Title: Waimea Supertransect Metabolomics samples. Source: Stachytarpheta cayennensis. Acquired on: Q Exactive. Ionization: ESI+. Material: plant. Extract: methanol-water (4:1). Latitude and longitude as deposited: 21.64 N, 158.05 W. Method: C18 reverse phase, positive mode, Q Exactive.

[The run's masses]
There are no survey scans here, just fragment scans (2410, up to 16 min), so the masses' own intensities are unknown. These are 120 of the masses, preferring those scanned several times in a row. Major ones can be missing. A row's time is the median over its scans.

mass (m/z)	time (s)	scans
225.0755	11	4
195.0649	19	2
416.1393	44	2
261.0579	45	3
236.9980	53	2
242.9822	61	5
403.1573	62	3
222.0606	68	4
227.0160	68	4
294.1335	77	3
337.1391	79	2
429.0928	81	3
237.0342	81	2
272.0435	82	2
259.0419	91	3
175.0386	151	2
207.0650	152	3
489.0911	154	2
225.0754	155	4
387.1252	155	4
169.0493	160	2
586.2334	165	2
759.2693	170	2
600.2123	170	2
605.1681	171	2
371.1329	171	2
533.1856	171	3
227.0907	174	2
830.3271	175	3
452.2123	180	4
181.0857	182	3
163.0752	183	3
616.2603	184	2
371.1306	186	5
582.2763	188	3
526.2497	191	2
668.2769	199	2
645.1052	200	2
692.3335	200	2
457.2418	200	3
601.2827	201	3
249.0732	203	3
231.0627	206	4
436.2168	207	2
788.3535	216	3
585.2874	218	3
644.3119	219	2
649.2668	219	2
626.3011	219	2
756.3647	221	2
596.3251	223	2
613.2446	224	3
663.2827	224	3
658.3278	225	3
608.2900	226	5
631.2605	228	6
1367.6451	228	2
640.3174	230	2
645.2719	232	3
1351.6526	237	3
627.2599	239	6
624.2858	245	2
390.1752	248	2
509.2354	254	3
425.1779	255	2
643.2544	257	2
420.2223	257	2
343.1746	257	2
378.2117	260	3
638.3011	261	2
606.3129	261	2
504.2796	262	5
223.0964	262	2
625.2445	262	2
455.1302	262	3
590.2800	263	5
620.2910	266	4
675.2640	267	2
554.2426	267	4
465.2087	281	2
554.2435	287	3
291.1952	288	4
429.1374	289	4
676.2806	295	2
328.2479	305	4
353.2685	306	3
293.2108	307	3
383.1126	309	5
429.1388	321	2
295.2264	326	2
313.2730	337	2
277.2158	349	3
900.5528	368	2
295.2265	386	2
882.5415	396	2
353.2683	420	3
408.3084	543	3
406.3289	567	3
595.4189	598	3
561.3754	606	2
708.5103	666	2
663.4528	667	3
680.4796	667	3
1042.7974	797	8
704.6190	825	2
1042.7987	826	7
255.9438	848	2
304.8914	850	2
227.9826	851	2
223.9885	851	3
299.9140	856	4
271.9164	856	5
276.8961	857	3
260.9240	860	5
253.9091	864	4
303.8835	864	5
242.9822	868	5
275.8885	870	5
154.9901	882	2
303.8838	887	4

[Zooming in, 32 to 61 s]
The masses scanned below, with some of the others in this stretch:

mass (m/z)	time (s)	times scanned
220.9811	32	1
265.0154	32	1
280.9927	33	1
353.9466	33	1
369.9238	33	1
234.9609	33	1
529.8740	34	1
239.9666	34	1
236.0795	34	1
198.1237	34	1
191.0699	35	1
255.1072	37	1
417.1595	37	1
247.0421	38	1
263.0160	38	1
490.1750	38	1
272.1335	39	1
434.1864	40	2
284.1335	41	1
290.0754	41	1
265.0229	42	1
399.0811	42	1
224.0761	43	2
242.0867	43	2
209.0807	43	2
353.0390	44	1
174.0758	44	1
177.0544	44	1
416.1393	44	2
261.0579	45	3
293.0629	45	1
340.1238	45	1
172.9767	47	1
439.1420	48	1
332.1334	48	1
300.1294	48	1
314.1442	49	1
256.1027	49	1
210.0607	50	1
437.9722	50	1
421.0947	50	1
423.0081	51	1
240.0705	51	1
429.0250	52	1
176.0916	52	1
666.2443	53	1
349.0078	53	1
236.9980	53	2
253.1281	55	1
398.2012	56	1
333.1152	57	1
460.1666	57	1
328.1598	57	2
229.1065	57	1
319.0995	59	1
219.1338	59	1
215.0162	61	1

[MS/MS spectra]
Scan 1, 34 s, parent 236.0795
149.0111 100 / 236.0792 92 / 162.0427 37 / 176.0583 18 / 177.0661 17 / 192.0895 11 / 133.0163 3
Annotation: The ion is C9H15KN3O2+. This ion alone may not settle the call.
Peaks:
149.0111: C5H6KN2O+ loss of C4H9NO
162.0427: C6H9KN3+ loss of C3H6O2
176.0583: C7H11KN3+ loss of C2H4O2
192.0895: C8H15KN3+ loss of CO2
236.0792: C9H15KN3O2+ (precursor)

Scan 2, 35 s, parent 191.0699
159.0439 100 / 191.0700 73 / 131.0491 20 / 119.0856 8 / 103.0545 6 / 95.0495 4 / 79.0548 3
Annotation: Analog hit: Sinapyl alcohol | COc1cc(C=CCO)cc(OC)c1O | [M+H-H2O]+ | delta -2.0157 | -H2. That gives C11H11O3+. The link is tentative.
Peaks:
79.0548: C6H7+ loss of C5H4O3
95.0495: C6H7O+ loss of C5H4O2
103.0545: C8H7+ loss of C3H4O3
119.0856: C9H11+ loss of C2O3
131.0491: C9H7O+ loss of C2H4O2
159.0439: C10H7O2+ loss of CH4O
191.0700: C11H11O3+ (precursor)

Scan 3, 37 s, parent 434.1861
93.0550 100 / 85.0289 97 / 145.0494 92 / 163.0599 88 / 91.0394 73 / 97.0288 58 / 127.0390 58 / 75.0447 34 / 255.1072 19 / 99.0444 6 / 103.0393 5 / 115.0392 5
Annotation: Likely formula C15H28O13 ([M+NH4]+, ion C15H32NO13+).
Peaks:
75.0447: C3H7O2+
85.0289: C4H5O2+
91.0394: C3H7O3+
93.0550: C3H9O3+
97.0288: C5H5O2+
99.0444: C5H7O2+
103.0393: C4H7O3+
115.0392: C5H7O3+
127.0390: C6H7O3+
145.0494: C6H9O4+
163.0599: C6H11O5+
255.1072: C9H19O8+ loss of C6H13NO5
Ranked candidates for C15H28O13 [M+NH4]+:
OCC(O)COC1OC(COC2OC(CO)C(O)C(O)C2O)C(O)C(O)C1O (0.09)
OCC1OC(OCC(O)COC2OC(CO)C(O)C(O)C2O)C(O)C(O)C1O (0.05)
2-(D-glucopyranosyloxy)-3-hydroxypropyl D-galactopyranoside, OCC(COC1OC(CO)C(O)C(O)C1O)OC1OC(CO)C(O)C(O)C1O (0.04)
not listed (0.82)

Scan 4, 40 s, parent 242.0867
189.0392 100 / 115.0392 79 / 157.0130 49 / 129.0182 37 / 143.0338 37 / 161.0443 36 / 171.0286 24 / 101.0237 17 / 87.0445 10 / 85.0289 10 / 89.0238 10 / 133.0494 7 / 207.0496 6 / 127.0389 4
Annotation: Likely formula C7H12O8 ([M+NH4]+, ion C7H16NO8+).
Peaks:
85.0289: C4H5O2+
87.0445: C4H7O2+ loss of C3H9NO6
89.0238: C3H5O3+ loss of C4H11NO5
101.0237: C4H5O3+
115.0392: C5H7O3+
127.0389: C6H7O3+
129.0182: C5H5O4+
133.0494: C5H9O4+ loss of C2H7NO4
143.0338: C6H7O4+
157.0130: C6H5O5+
161.0443: C6H9O5+
171.0286: C7H7O5+
189.0392: C7H9O6+ loss of 2 H2O + NH3
207.0496: C7H11O7+ loss of H2O + NH3
Ranked candidates for C7H12O8 [M+NH4]+:
2,3,5-trihydroxy-4-methoxyhexanedioic acid, COC(C(O)C(=O)O)C(O)C(O)C(=O)O (0.07)
3,4,5,6-tetrahydroxy-4-methoxyoxane-2-carboxylic acid, COC1(O)C(O)C(O)OC(C(=O)O)C1O (0.04)
3,4,5,6-tetrahydroxy-3-methoxyoxane-2-carboxylic acid, COC1(O)C(C(=O)O)OC(O)C(O)C1O (0.04)
2,3,4-trihydroxy-5-methoxyhexanedioic acid, COC(C(=O)O)C(O)C(O)C(O)C(=O)O (in silico) (0.03)
not listed (0.82)

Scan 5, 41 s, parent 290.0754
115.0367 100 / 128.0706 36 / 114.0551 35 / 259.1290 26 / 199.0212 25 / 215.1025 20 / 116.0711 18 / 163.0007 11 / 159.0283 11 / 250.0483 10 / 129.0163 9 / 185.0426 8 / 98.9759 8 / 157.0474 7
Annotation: Low-mass fragments fit 128.0706 C6H10NO2+, 116.0711 C5H10NO2+, 114.0551 C5H8NO2+.

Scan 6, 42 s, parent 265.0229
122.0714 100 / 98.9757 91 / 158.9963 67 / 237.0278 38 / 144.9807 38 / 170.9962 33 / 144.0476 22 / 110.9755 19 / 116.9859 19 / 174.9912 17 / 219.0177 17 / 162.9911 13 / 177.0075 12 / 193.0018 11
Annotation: Reads as calcium adduct ion (CaC7H13O8+). This scan alone may not settle the call.

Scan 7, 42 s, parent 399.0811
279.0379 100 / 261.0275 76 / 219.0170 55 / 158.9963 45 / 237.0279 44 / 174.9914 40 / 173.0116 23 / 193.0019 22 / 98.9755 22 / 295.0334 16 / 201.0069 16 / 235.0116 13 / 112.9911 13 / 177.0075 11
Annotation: Likely metal adduct ion. This scan alone may not settle the call.

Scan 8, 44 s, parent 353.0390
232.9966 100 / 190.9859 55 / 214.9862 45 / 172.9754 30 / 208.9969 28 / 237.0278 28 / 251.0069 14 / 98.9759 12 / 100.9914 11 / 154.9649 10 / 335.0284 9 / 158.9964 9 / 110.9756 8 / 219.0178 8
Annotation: Likely metal adduct ion.

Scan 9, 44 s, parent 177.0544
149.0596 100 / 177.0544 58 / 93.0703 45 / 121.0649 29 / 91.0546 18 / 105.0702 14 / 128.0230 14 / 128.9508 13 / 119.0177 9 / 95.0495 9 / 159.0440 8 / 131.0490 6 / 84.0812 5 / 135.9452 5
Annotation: The ion is C10H9O3+.
Peaks:
91.0546: C7H7+ loss of C3H2O3
93.0703: C7H9+ loss of C3O3
95.0495: C6H7O+ loss of C4H2O2
105.0702: C8H9+ loss of C2O3
121.0649: C8H9O+ loss of C2O2
131.0490: C9H7O+ loss of CH2O2
149.0596: C9H9O2+ loss of CO
159.0440: C10H7O2+ loss of H2O
177.0544: C10H9O3+ (precursor)

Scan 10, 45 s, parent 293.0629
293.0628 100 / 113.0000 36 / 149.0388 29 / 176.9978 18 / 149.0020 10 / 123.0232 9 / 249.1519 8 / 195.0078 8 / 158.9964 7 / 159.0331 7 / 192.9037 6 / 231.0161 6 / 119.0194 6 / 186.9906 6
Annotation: Tentative composition C9H18KO8+. This ion alone may not settle the call.

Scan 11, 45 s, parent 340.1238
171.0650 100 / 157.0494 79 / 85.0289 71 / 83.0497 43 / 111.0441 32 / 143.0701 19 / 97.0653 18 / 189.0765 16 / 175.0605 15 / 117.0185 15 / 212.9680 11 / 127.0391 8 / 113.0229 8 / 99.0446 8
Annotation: Likely formula C12H18O10 ([M+NH4]+, ion C12H22NO10+).
Peaks:
83.0497: C5H7O+
85.0289: C4H5O2+
97.0653: C6H9O+
99.0446: C5H7O2+
111.0441: C6H7O2+
113.0229: C5H5O3+
117.0185: C4H5O4+
127.0391: C6H7O3+
143.0701: C7H11O3+ loss of C5H11NO7
157.0494: C7H9O4+ loss of C5H13NO6
171.0650: C8H11O4+ loss of C4H11NO6
175.0605: C7H11O5+ loss of C5H11NO5
189.0765: C8H13O5+ loss of C4H9NO5
Ranked candidates for C12H18O10 [M+NH4]+:
Lepidimoic acid, CC1OC(O)C(OC2OC(C(=O)O)=CC(O)C2O)C(O)C1O (0.17)
CC(O)C(O)C(O)C(C=O)OC1OC(C(=O)O)=CC(O)C1O (0.03)
not listed (0.80)

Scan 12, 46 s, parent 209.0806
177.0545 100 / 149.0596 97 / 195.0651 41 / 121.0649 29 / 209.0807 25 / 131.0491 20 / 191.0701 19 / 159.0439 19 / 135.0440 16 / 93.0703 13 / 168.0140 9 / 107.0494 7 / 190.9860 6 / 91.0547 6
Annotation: The ion is C11H13O4+.
Peaks:
91.0547: C7H7+ loss of C4H6O4
93.0703: C7H9+ loss of C4H4O4
107.0494: C7H7O+ loss of C4H6O3
121.0649: C8H9O+ loss of C3H4O3
131.0491: C9H7O+ loss of C2H6O3
135.0440: C8H7O2+ loss of C3H6O2
149.0596: C9H9O2+ loss of C2H4O2
159.0439: C10H7O2+
177.0545: C10H9O3+ loss of CH4O
191.0701: C11H11O3+ loss of H2O
195.0651: C10H11O4+ loss of CH2
209.0807: C11H13O4+ (precursor)

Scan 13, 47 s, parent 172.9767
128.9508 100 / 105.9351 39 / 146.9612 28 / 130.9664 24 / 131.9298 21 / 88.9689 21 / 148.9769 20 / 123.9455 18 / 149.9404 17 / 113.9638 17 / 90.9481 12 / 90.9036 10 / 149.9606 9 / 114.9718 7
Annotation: Likely inorganic or metal-containing ion.

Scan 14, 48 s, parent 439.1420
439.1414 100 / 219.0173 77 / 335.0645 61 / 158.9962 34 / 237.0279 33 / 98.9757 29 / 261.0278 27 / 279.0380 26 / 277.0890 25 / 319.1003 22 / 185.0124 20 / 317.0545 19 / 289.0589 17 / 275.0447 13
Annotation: The ion is C15H28NaO13+. This scan alone may not settle the call. Much of the strong signal is not assigned to this ion.

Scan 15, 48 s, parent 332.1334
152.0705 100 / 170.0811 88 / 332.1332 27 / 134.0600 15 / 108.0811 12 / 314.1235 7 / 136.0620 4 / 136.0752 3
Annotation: Tentative composition C14H22NO8+.
Peaks:
108.0811: C7H10N+
134.0600: C8H8NO+ loss of C6H14O7
152.0705: C8H10NO2+ loss of C6H12O6
170.0811: C8H12NO3+ loss of C6H10O5
314.1235: C14H20NO7+ loss of H2O
332.1332: C14H22NO8+ (precursor)

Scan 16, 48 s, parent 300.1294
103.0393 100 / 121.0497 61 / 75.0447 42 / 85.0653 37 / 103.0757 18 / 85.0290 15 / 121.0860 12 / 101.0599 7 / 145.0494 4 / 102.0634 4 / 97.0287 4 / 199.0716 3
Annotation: Low-mass fragments fit 121.0860 C5H13O3+, 121.0497 C4H9O4+, 103.0757 C5H11O2+, 103.0393 C4H7O3+, 101.0599 C5H9O2+, 85.0653 C5H9O+, 85.0290 C4H5O2+.

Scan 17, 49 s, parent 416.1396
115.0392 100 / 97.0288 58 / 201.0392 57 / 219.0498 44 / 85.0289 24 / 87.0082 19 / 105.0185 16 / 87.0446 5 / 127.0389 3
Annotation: Likely formula C14H22O13 ([M+NH4]+, ion C14H26NO13+). Class: Organooxygen compounds.
Peaks:
85.0289: C4H5O2+
87.0082: C3H3O3+
87.0446: C4H7O2+
97.0288: C5H5O2+
105.0185: C3H5O4+
115.0392: C5H7O3+
201.0392: C8H9O6+
219.0498: C8H11O7+ loss of C6H15NO6

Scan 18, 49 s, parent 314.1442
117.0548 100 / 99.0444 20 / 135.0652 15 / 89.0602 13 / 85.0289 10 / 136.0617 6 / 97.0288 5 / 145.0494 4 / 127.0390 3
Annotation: The ion is C11H24NO9+.
Peaks:
85.0289: C4H5O2+
89.0602: C4H9O2+
97.0288: C5H5O2+
99.0444: C5H7O2+
117.0548: C5H9O3+ loss of C6H15NO6
135.0652: C5H11O4+ loss of C6H13NO5
145.0494: C6H9O4+

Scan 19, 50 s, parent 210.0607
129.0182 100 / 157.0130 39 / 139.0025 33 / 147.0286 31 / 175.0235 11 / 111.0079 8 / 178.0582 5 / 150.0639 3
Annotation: Citric acid, C6H8O7, [M+NH4]+, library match (level 2). SMILES O=C(O)CC(O)(CC(=O)O)C(=O)O.
Peaks:
111.0079: C5H3O3+
129.0182: C5H5O4+
147.0286: C5H7O5+ loss of CH5NO2
157.0130: C6H5O5+ loss of 2 H2O + NH3
175.0235: C6H7O6+ loss of H2O + NH3

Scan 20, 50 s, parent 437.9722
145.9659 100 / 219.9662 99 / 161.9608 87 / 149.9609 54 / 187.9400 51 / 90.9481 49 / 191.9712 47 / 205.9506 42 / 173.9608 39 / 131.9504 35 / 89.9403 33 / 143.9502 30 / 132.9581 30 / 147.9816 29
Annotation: Likely inorganic or metal-containing ion.

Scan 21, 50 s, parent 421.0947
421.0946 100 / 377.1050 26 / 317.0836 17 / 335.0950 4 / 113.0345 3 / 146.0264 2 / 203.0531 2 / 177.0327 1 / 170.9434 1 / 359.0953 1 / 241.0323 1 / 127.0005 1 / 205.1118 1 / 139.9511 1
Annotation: Likely formula C14H22O13 ([M+Na]+, ion C14H22NaO13+).
Peaks:
127.0005: C3H4NaO4+
203.0531: C6H12NaO6+
241.0323: C8H10NaO7+ loss of C6H12O6
317.0836: C11H18NaO9+ loss of C3H4O4
335.0950: C11H20NaO10+ loss of C3H2O3
359.0953: C13H20NaO10+ loss of CH2O3
377.1050: C13H22NaO11+ loss of CO2
421.0946: C14H22NaO13+ (precursor)

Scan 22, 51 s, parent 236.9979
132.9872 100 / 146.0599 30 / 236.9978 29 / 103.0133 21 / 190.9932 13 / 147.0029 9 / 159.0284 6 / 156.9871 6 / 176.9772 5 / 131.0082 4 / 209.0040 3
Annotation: Elutes with scan 19, and the two masses fit one molecule, C6H8O7, as [M+NH4]+ there and [M+2Na-H]+ here. Without that clue: Likely inorganic or metal-containing ion. This scan alone may not settle the call.

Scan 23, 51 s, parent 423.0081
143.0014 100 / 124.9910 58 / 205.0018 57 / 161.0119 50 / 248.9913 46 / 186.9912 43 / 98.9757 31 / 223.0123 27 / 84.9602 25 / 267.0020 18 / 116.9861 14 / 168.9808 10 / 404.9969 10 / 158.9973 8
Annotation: Reads as calcium adduct ion (CaC13H14NO11Na+).

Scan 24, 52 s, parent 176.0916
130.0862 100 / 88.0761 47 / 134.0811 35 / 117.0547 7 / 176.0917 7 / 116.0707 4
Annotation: Likely formula C7H13NO4 ([M+H]+, ion C7H14NO4+).
Peaks:
88.0761: C4H10NO+ loss of C3H4O3
116.0707: C5H10NO2+ loss of C2H4O2
117.0547: C5H9O3+ loss of C2H5NO
130.0862: C6H12NO2+ loss of CH2O2
134.0811: C5H12NO3+ loss of C2H2O
176.0917: C7H14NO4+ (precursor)

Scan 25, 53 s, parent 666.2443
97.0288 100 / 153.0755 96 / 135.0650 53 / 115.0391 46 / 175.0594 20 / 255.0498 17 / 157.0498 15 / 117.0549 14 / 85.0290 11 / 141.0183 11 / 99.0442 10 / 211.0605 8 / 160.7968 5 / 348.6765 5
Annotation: Likely formula C24H40O20 ([M+NH4]+, ion C24H44NO20+).
Peaks:
85.0290: C4H5O2+
97.0288: C5H5O2+
99.0442: C5H7O2+
115.0391: C5H7O3+
117.0549: C5H9O3+
135.0650: C5H11O4+
141.0183: C6H5O4+
153.0755: C5H13O5+
157.0498: C7H9O4+
175.0594: C7H11O5+
211.0605: C10H11O5+
255.0498: C11H11O7+

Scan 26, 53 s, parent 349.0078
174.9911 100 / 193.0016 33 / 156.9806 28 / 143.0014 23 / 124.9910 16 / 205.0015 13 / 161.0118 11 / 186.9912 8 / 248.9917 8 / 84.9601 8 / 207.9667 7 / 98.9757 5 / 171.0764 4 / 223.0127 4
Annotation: Likely metal adduct ion.

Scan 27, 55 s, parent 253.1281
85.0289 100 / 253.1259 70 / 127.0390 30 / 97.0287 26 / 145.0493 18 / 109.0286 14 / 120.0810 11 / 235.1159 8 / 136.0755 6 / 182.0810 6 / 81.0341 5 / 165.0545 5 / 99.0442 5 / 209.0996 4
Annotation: Ranked ion formulas (unconfirmed): C10H21O7+, score 0.92. If right, neutral C10H20O7, [M+H]+. Assuming C10H21O7+: peaks explained: 165.0545 C9H9O3+, 127.0390 C6H7O3+, 109.0286 C6H5O2+, 99.0442 C5H7O2+, 97.0287 C5H5O2+, 85.0289 C4H5O2+, 81.0341 C5H5O+.

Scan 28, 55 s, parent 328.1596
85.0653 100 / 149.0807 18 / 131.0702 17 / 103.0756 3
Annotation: The ion is C12H26NO9+.
Peaks:
85.0653: C5H9O+
131.0702: C6H11O3+ loss of C6H15NO6
149.0807: C6H13O4+ loss of C6H13NO5

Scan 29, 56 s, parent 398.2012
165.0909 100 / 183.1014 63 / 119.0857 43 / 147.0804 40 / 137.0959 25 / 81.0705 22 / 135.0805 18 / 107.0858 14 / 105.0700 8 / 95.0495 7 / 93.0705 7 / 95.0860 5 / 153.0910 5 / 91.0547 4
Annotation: Likely formula C16H28O10 ([M+NH4]+, ion C16H32NO10+). Class: Prenol lipids.
Peaks:
81.0705: C6H9+
91.0547: C7H7+
93.0705: C7H9+
95.0495: C6H7O+
95.0860: C7H11+
105.0700: C8H9+
107.0858: C8H11+
119.0857: C9H11+
135.0805: C9H11O+
137.0959: C9H13O+
147.0804: C10H11O+
153.0910: C9H13O2+
165.0909: C10H13O2+
183.1014: C10H15O3+

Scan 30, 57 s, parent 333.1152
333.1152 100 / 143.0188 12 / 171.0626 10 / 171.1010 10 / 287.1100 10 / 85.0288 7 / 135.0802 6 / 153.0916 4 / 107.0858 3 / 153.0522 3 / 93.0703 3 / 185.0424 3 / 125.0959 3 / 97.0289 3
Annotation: Precursor loses CH2O2 to 287.1100, C6H10O5 to 171.0626, C6H12O6 to 153.0522. Low-mass fragments fit 153.0916 C9H13O2+, 135.0802 C9H11O+, 125.0959 C8H13O+, 107.0858 C8H11+, 97.0289 C5H5O2+, 93.0703 C7H9+, 85.0288 C4H5O2+.

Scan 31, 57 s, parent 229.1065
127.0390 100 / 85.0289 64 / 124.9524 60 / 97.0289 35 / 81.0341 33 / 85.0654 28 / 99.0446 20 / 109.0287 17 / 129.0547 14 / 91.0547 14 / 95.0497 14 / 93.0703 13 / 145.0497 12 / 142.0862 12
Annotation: Tentative composition C11H17O5+.
Peaks:
81.0341: C5H5O+ loss of C6H12O4
85.0289: C4H5O2+ loss of C7H12O3
85.0654: C5H9O+ loss of C6H8O4
91.0547: C7H7+ loss of C4H10O5
93.0703: C7H9+ loss of C4H8O5
95.0497: C6H7O+ loss of C5H10O4
97.0289: C5H5O2+ loss of C6H12O3
99.0446: C5H7O2+ loss of C6H10O3
109.0287: C6H5O2+ loss of C5H12O3
127.0390: C6H7O3+ loss of C5H10O2
129.0547: C6H9O3+ loss of C5H8O2
145.0497: C6H9O4+ loss of C5H8O

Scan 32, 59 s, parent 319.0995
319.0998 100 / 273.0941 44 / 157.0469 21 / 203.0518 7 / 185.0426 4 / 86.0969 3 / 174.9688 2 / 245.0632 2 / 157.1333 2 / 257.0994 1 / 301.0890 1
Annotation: Likely formula C11H20O9 ([M+Na]+, ion C11H20NaO9+).
Peaks:
157.0469: C5H10NaO4+ loss of C6H10O5
185.0426: C6H10NaO5+ loss of C5H10O4
203.0518: C6H12NaO6+ loss of C5H8O3
245.0632: C8H14NaO7+ loss of C3H6O2
273.0941: C10H18NaO7+ loss of CH2O2
319.0998: C11H20NaO9+ (precursor)

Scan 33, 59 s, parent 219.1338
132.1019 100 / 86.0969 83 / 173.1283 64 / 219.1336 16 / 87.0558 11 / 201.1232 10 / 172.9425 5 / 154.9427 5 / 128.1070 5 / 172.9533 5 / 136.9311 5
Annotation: Level 3: C9H18N2O4 | [M+H]+ | Serylleucine or isomer | CC(C)CC(NC(=O)C(N)CO)C(=O)O.
Peaks:
86.0969: C5H12N+ loss of C4H7NO4
87.0558: C3H7N2O+ loss of C6H12O3
132.1019: C6H14NO2+ loss of C3H5NO2
173.1283: C8H17N2O2+ loss of CH2O2
201.1232: C9H17N2O3+ loss of H2O
219.1336: C9H19N2O4+ (precursor)

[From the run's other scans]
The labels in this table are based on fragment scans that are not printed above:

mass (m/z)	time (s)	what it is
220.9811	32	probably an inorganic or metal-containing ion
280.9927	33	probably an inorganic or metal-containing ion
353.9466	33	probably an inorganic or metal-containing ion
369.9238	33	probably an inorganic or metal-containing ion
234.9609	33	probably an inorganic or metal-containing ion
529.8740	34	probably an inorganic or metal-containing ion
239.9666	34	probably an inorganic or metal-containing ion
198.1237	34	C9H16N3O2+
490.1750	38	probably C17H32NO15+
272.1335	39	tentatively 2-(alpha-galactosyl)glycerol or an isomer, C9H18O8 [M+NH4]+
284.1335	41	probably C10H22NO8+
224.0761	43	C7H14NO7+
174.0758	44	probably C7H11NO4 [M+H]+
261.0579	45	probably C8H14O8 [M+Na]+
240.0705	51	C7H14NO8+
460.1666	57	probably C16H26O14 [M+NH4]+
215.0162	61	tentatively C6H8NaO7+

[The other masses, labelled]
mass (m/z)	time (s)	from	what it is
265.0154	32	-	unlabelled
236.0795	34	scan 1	probably C9H15KN3O2+
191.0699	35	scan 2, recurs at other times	C11H11O3+ (perhaps background, or a peak's tail)
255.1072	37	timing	probably [M+H]+ of the molecule that gives 272.1335 (tentatively 2-(alpha-galactosyl)glycerol or an isomer)
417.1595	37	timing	probably [M+H]+ of the molecule that gives 434.1864 (C15H28O13)
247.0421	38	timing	probably [M+Na]+ of the molecule that gives 242.0867 (C7H12O8)
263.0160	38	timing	probably [M+K]+ of the molecule that gives 242.0867 (C7H12O8)
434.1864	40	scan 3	probably C15H28O13 [M+NH4]+
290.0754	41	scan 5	unlabelled
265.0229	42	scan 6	probably a calcium adduct ion
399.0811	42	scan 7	probably a metal adduct ion
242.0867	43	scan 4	probably C7H12O8 [M+NH4]+
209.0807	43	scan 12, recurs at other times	C11H13O4+ (perhaps background, or a peak's tail)
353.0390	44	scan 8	probably a metal adduct ion
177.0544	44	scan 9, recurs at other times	C10H9O3+ (perhaps background, or a peak's tail)
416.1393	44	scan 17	probably C14H22O13 [M+NH4]+
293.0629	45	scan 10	tentatively C9H18KO8+
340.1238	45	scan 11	probably C12H18O10 [M+NH4]+
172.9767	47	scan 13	probably an inorganic or metal-containing ion
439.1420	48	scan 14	probably C15H28NaO13+ (the spectrum may be mixed)
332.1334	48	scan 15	tentatively C14H22NO8+
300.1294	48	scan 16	unlabelled
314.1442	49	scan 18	C11H24NO9+
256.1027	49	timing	probably [M+NH4]+ of the molecule that gives 261.0579 (C8H14O8)
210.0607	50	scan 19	putatively Citric acid, C6H8O7 [M+NH4]+
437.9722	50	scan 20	probably an inorganic or metal-containing ion
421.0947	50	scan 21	probably C14H22O13 [M+Na]+
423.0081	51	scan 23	probably a calcium adduct ion
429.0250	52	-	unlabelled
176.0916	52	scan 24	probably C7H13NO4 [M+H]+
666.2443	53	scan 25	probably C24H40O20 [M+NH4]+
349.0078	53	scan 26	probably a metal adduct ion
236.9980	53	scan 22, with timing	probably [M+2Na-H]+ of the molecule that gives 210.0607 (putatively Citric acid)
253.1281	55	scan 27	unlabelled
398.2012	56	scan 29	probably C16H28O10 [M+NH4]+
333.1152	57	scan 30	unlabelled
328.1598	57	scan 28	C12H26NO9+
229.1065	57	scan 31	tentatively C11H17O5+
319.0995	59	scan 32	probably C11H20O9 [M+Na]+
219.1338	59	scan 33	tentatively Serylleucine or an isomer, C9H18N2O4 [M+H]+

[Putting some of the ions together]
- At 39 s, 2 masses probably come from one molecule, tentatively 2-(alpha-galactosyl)glycerol or an isomer (C9H18O8): 272.1335 [M+NH4]+ and 255.1072 [M+H]+.
- At 40 s, 2 masses probably come from one molecule, C15H28O13: 434.1864 [M+NH4]+ and 417.1595 [M+H]+.
- At 43 s, 3 masses probably come from one molecule, C7H12O8: 242.0867 [M+NH4]+, 247.0421 [M+Na]+ and 263.0160 [M+K]+.
- At 45 s, 2 masses probably come from one molecule, C8H14O8: 261.0579 [M+Na]+ and 256.1027 [M+NH4]+.
- At 50 s, 2 masses probably come from one molecule, putatively Citric acid (C6H8O7): 210.0607 [M+NH4]+ and 236.9980 [M+2Na-H]+.